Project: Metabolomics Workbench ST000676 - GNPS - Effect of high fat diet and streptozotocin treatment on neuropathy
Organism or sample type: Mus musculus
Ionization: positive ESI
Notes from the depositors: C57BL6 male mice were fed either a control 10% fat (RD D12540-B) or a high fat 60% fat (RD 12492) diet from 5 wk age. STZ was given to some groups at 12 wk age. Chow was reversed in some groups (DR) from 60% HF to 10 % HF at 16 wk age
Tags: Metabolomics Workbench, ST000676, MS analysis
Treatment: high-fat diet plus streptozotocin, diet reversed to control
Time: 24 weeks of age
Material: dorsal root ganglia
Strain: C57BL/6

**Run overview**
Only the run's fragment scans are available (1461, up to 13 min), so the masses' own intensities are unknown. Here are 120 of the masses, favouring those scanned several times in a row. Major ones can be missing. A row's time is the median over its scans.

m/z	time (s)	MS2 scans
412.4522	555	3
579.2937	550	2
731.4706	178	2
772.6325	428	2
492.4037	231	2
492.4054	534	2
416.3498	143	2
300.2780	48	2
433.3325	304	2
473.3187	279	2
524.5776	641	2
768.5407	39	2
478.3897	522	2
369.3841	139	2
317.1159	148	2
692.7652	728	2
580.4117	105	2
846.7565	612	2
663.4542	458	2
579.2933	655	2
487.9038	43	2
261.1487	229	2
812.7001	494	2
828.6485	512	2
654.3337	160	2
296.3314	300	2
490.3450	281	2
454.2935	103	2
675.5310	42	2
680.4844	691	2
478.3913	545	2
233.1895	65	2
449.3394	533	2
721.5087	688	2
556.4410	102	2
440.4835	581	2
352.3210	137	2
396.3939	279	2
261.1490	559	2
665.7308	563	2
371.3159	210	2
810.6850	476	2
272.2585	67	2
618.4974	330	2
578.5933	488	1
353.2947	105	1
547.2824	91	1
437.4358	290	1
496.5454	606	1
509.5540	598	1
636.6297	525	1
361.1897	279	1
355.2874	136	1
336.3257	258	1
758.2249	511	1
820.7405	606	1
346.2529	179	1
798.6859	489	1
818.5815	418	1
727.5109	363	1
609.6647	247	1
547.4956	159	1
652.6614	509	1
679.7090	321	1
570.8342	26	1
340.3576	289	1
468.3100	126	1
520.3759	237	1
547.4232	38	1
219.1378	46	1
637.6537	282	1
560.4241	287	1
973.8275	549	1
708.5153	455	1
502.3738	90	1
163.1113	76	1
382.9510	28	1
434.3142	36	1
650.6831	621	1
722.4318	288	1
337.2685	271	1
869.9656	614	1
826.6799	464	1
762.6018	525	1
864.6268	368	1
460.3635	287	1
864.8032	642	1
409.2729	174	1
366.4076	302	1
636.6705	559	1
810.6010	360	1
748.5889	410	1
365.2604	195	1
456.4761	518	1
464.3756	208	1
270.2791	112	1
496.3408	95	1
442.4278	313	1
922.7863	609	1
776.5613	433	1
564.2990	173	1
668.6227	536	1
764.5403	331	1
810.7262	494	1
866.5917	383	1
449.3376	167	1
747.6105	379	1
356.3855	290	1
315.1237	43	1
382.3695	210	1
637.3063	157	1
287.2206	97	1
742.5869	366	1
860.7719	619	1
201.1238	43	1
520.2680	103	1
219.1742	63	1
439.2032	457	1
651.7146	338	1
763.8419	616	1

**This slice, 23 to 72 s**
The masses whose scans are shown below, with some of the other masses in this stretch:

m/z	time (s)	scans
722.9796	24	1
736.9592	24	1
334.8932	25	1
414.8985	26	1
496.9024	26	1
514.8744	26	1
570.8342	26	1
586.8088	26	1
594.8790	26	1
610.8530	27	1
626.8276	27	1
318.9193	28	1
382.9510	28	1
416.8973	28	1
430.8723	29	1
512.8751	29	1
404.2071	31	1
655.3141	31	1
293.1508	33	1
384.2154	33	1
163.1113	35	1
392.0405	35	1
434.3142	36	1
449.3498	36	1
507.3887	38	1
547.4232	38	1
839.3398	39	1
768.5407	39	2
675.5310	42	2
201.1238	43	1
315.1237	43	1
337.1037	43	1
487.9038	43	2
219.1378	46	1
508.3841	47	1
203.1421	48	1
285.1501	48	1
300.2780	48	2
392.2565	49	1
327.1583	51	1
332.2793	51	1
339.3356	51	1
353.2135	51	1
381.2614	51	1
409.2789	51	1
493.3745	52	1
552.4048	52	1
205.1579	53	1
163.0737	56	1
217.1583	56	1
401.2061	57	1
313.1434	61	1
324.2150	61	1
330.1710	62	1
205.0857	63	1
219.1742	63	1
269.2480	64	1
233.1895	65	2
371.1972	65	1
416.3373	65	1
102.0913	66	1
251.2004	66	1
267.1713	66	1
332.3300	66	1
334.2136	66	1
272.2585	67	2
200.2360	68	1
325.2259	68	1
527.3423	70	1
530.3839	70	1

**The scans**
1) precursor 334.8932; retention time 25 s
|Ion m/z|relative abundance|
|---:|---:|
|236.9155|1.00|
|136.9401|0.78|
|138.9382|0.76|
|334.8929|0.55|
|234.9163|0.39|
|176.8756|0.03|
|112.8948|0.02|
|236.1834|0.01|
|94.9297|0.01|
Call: Likely inorganic or metal-containing ion.

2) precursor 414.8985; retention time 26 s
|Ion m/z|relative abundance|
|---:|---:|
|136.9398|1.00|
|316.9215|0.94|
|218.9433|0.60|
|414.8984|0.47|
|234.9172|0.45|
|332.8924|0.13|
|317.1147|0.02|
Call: Likely inorganic or metal-containing ion.

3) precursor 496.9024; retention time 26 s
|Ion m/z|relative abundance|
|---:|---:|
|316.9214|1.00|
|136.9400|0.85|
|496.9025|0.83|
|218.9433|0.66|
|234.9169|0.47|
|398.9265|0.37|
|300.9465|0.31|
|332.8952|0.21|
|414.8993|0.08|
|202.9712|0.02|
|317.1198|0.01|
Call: Likely inorganic or metal-containing ion.

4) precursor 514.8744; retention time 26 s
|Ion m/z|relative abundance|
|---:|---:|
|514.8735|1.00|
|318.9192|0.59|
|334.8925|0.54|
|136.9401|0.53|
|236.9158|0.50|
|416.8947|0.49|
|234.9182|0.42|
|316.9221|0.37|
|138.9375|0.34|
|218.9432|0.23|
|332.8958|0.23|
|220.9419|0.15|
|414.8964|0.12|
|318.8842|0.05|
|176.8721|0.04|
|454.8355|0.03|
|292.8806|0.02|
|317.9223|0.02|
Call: Likely inorganic or metal-containing ion.

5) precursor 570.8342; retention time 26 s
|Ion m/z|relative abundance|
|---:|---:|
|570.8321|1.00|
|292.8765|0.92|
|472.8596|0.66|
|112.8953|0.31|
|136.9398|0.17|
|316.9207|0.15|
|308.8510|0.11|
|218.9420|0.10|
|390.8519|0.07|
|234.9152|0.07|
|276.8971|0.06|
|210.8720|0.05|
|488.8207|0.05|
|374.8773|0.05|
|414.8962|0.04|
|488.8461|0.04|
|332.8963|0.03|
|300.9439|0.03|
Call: Likely inorganic or metal-containing ion.

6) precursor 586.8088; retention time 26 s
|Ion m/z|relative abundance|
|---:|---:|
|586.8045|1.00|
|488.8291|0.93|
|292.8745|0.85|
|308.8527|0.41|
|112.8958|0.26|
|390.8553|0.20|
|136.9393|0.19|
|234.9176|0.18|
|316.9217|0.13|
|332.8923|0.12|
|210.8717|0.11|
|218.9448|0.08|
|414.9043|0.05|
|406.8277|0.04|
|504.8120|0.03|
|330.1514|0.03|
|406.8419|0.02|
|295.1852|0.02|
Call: Likely inorganic or metal-containing ion.

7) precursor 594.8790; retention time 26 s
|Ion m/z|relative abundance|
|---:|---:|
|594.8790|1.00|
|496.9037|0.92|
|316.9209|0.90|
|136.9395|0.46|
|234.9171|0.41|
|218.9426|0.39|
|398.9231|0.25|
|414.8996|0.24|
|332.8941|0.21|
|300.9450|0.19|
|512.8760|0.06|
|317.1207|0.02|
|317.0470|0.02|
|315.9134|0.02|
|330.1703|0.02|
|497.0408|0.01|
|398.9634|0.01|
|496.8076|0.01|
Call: Likely inorganic or metal-containing ion.

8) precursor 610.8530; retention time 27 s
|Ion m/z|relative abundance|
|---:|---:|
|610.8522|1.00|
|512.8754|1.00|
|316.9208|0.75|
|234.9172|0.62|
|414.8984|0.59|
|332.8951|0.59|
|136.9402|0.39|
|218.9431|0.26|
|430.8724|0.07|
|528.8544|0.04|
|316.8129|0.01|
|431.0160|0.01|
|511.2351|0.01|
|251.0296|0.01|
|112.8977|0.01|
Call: Likely inorganic or metal-containing ion.

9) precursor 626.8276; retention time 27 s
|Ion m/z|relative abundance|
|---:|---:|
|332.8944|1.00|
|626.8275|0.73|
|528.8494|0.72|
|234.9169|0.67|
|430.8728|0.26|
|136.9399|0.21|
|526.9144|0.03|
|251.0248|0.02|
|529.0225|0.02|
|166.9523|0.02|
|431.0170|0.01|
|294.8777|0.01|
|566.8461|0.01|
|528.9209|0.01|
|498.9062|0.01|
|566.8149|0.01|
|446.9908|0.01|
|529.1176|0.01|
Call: Likely inorganic or metal-containing ion.

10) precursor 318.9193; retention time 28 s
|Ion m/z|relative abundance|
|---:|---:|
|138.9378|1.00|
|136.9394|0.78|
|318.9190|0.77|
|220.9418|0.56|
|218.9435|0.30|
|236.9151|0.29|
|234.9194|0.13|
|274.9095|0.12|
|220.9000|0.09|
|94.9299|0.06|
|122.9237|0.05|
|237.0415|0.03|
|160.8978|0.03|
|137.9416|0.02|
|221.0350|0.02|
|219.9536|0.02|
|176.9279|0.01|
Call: Likely inorganic or metal-containing ion.

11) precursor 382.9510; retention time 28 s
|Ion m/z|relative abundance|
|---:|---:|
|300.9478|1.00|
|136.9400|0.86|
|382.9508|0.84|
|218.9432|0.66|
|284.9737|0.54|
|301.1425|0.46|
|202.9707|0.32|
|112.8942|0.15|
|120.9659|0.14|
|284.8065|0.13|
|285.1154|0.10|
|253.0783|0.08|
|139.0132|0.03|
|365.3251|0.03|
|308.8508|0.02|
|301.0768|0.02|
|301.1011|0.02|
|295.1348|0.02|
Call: Likely inorganic or metal-containing ion.

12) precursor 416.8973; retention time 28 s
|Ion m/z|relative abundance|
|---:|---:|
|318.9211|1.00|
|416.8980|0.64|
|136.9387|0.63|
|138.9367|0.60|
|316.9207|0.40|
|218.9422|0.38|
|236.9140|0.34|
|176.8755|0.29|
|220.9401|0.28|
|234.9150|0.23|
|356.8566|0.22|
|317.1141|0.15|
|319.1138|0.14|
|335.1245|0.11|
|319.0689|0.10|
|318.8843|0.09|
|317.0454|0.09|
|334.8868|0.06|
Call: Likely inorganic or metal-containing ion.

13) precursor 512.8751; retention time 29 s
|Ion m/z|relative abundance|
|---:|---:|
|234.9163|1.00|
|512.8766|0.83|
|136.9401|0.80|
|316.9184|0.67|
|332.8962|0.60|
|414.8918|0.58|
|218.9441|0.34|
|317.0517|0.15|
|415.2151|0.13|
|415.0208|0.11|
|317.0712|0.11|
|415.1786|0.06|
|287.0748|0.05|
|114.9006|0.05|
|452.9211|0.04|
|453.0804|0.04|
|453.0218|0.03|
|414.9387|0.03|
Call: Likely inorganic or metal-containing ion.

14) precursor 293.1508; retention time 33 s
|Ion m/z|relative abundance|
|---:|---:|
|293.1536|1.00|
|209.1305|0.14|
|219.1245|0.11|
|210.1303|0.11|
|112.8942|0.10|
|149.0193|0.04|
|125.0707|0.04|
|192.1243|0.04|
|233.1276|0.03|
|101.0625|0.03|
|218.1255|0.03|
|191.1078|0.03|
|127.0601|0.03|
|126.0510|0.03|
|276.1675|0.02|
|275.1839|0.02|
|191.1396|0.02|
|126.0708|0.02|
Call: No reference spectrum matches. No formula scored well. Precursor loses C2H4O2 to 233.1276.

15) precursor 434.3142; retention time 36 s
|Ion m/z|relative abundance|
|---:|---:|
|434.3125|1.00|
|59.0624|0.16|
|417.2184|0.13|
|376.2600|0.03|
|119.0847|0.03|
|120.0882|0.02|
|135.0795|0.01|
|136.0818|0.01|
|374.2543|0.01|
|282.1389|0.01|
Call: Ion formula probably C23H40N5O3+. This ion alone may not settle the call.

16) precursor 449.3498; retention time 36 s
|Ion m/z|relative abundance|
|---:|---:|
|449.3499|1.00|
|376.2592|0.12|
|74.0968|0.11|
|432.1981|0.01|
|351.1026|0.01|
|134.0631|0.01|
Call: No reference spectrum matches. Tentative formulas, best first: C25H45N4O3+, score 0.37. By mass alone: 74.0968 C4H12N+.

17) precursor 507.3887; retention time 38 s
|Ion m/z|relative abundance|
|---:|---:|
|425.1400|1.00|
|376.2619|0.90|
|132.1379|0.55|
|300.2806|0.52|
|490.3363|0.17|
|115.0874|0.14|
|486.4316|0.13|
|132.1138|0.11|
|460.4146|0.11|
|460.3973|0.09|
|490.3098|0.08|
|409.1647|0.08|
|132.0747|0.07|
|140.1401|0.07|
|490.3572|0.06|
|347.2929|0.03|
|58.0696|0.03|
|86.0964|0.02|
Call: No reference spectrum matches. No formula scored well. By mass alone: 132.1379 C7H18NO+, 132.1138 C5H14N3O+.

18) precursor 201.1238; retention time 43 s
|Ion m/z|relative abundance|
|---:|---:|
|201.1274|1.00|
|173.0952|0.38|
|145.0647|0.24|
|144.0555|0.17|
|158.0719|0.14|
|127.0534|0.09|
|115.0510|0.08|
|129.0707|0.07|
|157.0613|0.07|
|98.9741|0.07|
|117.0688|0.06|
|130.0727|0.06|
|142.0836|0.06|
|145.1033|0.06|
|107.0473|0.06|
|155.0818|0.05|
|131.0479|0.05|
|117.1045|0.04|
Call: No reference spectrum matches. No formula scored well. Precursor loses C2H6O to 155.0818. By mass alone: 127.0534 C10H7+.

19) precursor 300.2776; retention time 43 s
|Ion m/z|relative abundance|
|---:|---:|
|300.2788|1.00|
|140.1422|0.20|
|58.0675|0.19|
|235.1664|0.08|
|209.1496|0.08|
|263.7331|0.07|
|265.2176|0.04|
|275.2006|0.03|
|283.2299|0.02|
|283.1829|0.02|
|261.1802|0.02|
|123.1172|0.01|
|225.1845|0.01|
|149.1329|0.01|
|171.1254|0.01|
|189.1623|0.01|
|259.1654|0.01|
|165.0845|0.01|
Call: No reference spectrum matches. No formula scored well.

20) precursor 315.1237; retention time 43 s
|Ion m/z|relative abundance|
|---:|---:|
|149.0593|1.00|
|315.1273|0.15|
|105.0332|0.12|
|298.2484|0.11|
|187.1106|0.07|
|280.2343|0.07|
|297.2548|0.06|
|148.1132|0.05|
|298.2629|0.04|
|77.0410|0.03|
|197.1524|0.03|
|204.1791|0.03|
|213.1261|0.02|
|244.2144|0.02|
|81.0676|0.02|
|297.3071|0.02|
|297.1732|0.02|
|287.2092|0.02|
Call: [M+H]+ of C18H18O5; best candidate, uncertain: Diethylene glycol dibenzoate, O=C(OCCOCCOC(=O)c1ccccc1)c1ccccc1. This scan alone may not settle the call.
Structure candidates for C18H18O5 [M+H]+, most likely first: Diethylene glycol dibenzoate, O=C(OCCOCCOC(=O)c1ccccc1)c1ccccc1, p=0.53; none of these, p=0.47
Peak formulas, by exact mass: 105.0332 C7H5O+; 149.0593 C9H9O2+; 187.1106 C13H15O+

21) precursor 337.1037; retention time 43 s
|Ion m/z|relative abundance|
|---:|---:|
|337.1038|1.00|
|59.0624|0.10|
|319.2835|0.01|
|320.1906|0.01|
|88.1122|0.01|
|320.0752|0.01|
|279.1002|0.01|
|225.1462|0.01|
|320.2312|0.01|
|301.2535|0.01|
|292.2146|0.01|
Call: Elutes with scan 20, and the two masses fit one molecule, C18H18O5, as [M+H]+ there and [M+Na]+ here. That would make the ion C18H18NaO5+.

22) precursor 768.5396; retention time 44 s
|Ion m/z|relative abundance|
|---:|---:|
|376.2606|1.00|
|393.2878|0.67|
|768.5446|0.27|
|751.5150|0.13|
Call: [2M+NH4]+ of C21H33N3O3; best candidate, uncertain: CC(C)(C)C(=O)Nc1cc(NC(=O)C(C)(C)C)cc(NC(=O)C(C)(C)C)c1. This ion alone may not settle the call.
Peak formulas, by exact mass: 751.5150 C42H67N6O6+ (loss of NH3); 768.5446 C42H70N7O6+ (precursor)

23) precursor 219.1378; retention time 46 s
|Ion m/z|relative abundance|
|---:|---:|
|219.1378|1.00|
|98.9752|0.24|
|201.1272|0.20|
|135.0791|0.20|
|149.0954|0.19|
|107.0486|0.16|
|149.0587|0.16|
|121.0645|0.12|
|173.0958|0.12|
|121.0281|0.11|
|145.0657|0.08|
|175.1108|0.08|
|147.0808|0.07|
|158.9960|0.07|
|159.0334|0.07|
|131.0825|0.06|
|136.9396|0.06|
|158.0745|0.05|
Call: Composition C14H19O2+; not identified further.
Peak formulas, by exact mass: 107.0486 C7H7O+; 121.0281 C7H5O2+ (loss of C7H14); 121.0645 C8H9O+ (loss of C6H10O); 147.0808 C10H11O+ (loss of C4H8O); 149.0587 C9H9O2+ (loss of C5H10); 149.0954 C10H13O+ (loss of C4H6O); 173.0958 C12H13O+ (loss of C2H6O); 175.1108 C12H15O+ (loss of C2H4O); 201.1272 C14H17O+ (loss of H2O); 219.1378 C14H19O2+ (precursor)

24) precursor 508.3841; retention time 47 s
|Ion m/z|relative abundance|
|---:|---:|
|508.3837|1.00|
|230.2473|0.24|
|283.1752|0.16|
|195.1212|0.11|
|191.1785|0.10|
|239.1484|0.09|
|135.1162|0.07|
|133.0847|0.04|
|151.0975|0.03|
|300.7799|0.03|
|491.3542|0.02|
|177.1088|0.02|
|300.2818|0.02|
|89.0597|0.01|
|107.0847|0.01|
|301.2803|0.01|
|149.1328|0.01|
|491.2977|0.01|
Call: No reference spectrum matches. No formula scored well. By mass alone: 149.1328 C11H17+, 135.1162 C10H15+, 107.0847 C8H11+, 89.0597 C4H9O2+.

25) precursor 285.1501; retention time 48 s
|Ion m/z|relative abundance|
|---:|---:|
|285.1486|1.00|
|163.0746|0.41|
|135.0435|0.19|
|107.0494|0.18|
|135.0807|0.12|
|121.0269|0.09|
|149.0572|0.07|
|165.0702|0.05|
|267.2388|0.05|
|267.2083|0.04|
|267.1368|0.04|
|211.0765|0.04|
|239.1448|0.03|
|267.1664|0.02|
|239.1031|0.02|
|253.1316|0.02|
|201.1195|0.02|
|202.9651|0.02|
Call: Ion formula probably C18H21O3+. This scan alone may not settle the call.
Peak formulas, by exact mass: 107.0494 C7H7O+; 135.0435 C8H7O2+; 135.0807 C9H11O+; 163.0746 C10H11O2+; 165.0702 C13H9+; 267.1368 C18H19O2+ (loss of H2O); 285.1486 C18H21O3+ (precursor)

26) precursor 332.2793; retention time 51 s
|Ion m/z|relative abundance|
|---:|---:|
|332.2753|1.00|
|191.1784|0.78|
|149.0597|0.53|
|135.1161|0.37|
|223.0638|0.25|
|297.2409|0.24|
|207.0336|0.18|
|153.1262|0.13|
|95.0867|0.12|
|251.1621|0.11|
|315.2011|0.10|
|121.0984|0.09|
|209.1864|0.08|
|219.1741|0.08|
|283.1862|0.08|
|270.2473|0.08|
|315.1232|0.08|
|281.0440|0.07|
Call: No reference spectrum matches. No formula scored well. Precursor loses H2O + NH3 to 297.2409.

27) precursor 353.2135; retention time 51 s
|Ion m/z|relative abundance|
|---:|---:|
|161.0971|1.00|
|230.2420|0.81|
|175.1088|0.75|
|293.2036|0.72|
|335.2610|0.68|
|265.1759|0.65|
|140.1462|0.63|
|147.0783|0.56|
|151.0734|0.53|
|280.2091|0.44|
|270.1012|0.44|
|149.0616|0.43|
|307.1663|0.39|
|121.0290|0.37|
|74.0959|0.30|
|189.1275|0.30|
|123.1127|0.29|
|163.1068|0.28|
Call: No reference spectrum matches. No formula scored well. By mass alone: 163.1068 C6H15N2O3+, 74.0959 C4H12N+.

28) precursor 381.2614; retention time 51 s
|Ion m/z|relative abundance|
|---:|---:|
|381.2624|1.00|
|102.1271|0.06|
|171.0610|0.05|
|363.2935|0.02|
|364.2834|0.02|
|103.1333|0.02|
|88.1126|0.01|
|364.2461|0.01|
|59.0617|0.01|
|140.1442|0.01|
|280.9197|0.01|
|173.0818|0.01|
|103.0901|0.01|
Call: Ion formula probably C20H38NaO5+. This ion alone may not settle the call.

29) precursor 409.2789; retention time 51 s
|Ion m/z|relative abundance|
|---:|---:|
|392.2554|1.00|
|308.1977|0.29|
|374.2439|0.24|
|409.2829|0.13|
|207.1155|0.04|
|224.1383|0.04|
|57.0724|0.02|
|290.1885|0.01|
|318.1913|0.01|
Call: Ion formula probably C21H37N4O4+.
Structure candidates for C21H33N3O4 [M+NH4]+, most likely first: CC(C)(C)C(=O)Nc1cc(NC(=O)C(C)(C)C)c(O)c(NC(=O)C(C)(C)C)c1 (in silico), p=0.17; none of these, p=0.83
Peak formulas, by exact mass: 308.1977 C16H26N3O3+; 374.2439 C21H32N3O3+ (loss of H2O + NH3); 392.2554 C21H34N3O4+ (loss of NH3); 409.2829 C21H37N4O4+ (precursor)

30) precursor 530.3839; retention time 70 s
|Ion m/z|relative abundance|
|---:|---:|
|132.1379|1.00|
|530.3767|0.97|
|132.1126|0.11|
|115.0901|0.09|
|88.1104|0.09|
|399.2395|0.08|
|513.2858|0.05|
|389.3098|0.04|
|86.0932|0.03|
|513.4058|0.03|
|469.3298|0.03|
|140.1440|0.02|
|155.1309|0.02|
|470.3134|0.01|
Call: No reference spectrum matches. No formula scored well. By mass alone: 132.1379 C7H18NO+, 132.1126 C5H14N3O+.

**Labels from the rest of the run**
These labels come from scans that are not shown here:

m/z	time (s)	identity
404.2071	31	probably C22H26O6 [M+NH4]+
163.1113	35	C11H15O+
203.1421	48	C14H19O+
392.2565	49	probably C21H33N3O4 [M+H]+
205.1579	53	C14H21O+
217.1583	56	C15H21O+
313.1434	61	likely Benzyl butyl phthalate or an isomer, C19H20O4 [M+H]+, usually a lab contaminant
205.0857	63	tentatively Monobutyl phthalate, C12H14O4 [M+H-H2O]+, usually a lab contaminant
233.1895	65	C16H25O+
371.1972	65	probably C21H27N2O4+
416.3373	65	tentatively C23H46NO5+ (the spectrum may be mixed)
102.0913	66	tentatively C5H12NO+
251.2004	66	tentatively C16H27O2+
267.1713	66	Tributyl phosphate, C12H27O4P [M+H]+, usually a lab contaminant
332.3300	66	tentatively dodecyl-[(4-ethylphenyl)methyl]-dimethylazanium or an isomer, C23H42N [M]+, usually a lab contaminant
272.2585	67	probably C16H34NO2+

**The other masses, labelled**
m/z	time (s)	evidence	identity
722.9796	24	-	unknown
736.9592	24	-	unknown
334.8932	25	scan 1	probably an inorganic or metal-containing ion
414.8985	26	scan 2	probably an inorganic or metal-containing ion
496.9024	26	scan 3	probably an inorganic or metal-containing ion
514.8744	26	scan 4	probably an inorganic or metal-containing ion
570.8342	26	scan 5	probably an inorganic or metal-containing ion
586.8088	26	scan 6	probably an inorganic or metal-containing ion
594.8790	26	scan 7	probably an inorganic or metal-containing ion
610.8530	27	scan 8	probably an inorganic or metal-containing ion
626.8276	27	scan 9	probably an inorganic or metal-containing ion
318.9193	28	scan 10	probably an inorganic or metal-containing ion
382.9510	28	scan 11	probably an inorganic or metal-containing ion
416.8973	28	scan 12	probably an inorganic or metal-containing ion
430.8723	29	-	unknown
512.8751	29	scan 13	probably an inorganic or metal-containing ion
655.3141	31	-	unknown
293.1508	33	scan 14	unknown
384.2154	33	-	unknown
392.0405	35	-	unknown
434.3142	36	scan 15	tentatively C23H40N5O3+
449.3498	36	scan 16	unknown
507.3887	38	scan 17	unknown
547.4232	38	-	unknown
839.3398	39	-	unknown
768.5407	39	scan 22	tentatively CC(C)(C)C(=O)Nc1cc(NC(=O)C(C)(C)C)cc(NC(=O)C(C)(C)C)c1, C21H33N3O3 [2M+NH4]+, usually a lab contaminant
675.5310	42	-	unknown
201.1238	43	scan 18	unknown
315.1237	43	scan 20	tentatively Diethylene glycol dibenzoate, C18H18O5 [M+H]+, usually a lab contaminant
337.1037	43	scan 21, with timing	probably [M+Na]+ of the molecule that gives 315.1237 (tentatively Diethylene glycol dibenzoate), usually a lab contaminant
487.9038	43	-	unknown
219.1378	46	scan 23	C14H19O2+
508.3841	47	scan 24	unknown
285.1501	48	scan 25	tentatively C18H21O3+
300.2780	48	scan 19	unknown
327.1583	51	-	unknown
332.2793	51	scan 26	unknown
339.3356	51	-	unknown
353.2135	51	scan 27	unknown
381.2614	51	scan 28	tentatively C20H38NaO5+
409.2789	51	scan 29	tentatively C21H37N4O4+
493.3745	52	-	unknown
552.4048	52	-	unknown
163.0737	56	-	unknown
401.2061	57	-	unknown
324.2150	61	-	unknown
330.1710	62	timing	probably [M+NH4]+ of the molecule that gives 313.1434 (likely Benzyl butyl phthalate or an isomer), usually a lab contaminant
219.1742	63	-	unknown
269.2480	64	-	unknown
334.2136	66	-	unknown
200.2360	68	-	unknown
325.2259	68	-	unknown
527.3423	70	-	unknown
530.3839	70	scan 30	unknown

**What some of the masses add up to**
- At 43 s, 2 masses probably come from one molecule, tentatively Diethylene glycol dibenzoate (C18H18O5), usually a lab contaminant: 315.1237 [M+H]+ and 337.1037 [M+Na]+.
- At 61 s, 2 masses probably come from one molecule, likely Benzyl butyl phthalate or an isomer (C19H20O4), usually a lab contaminant: 313.1434 [M+H]+ and 330.1710 [M+NH4]+.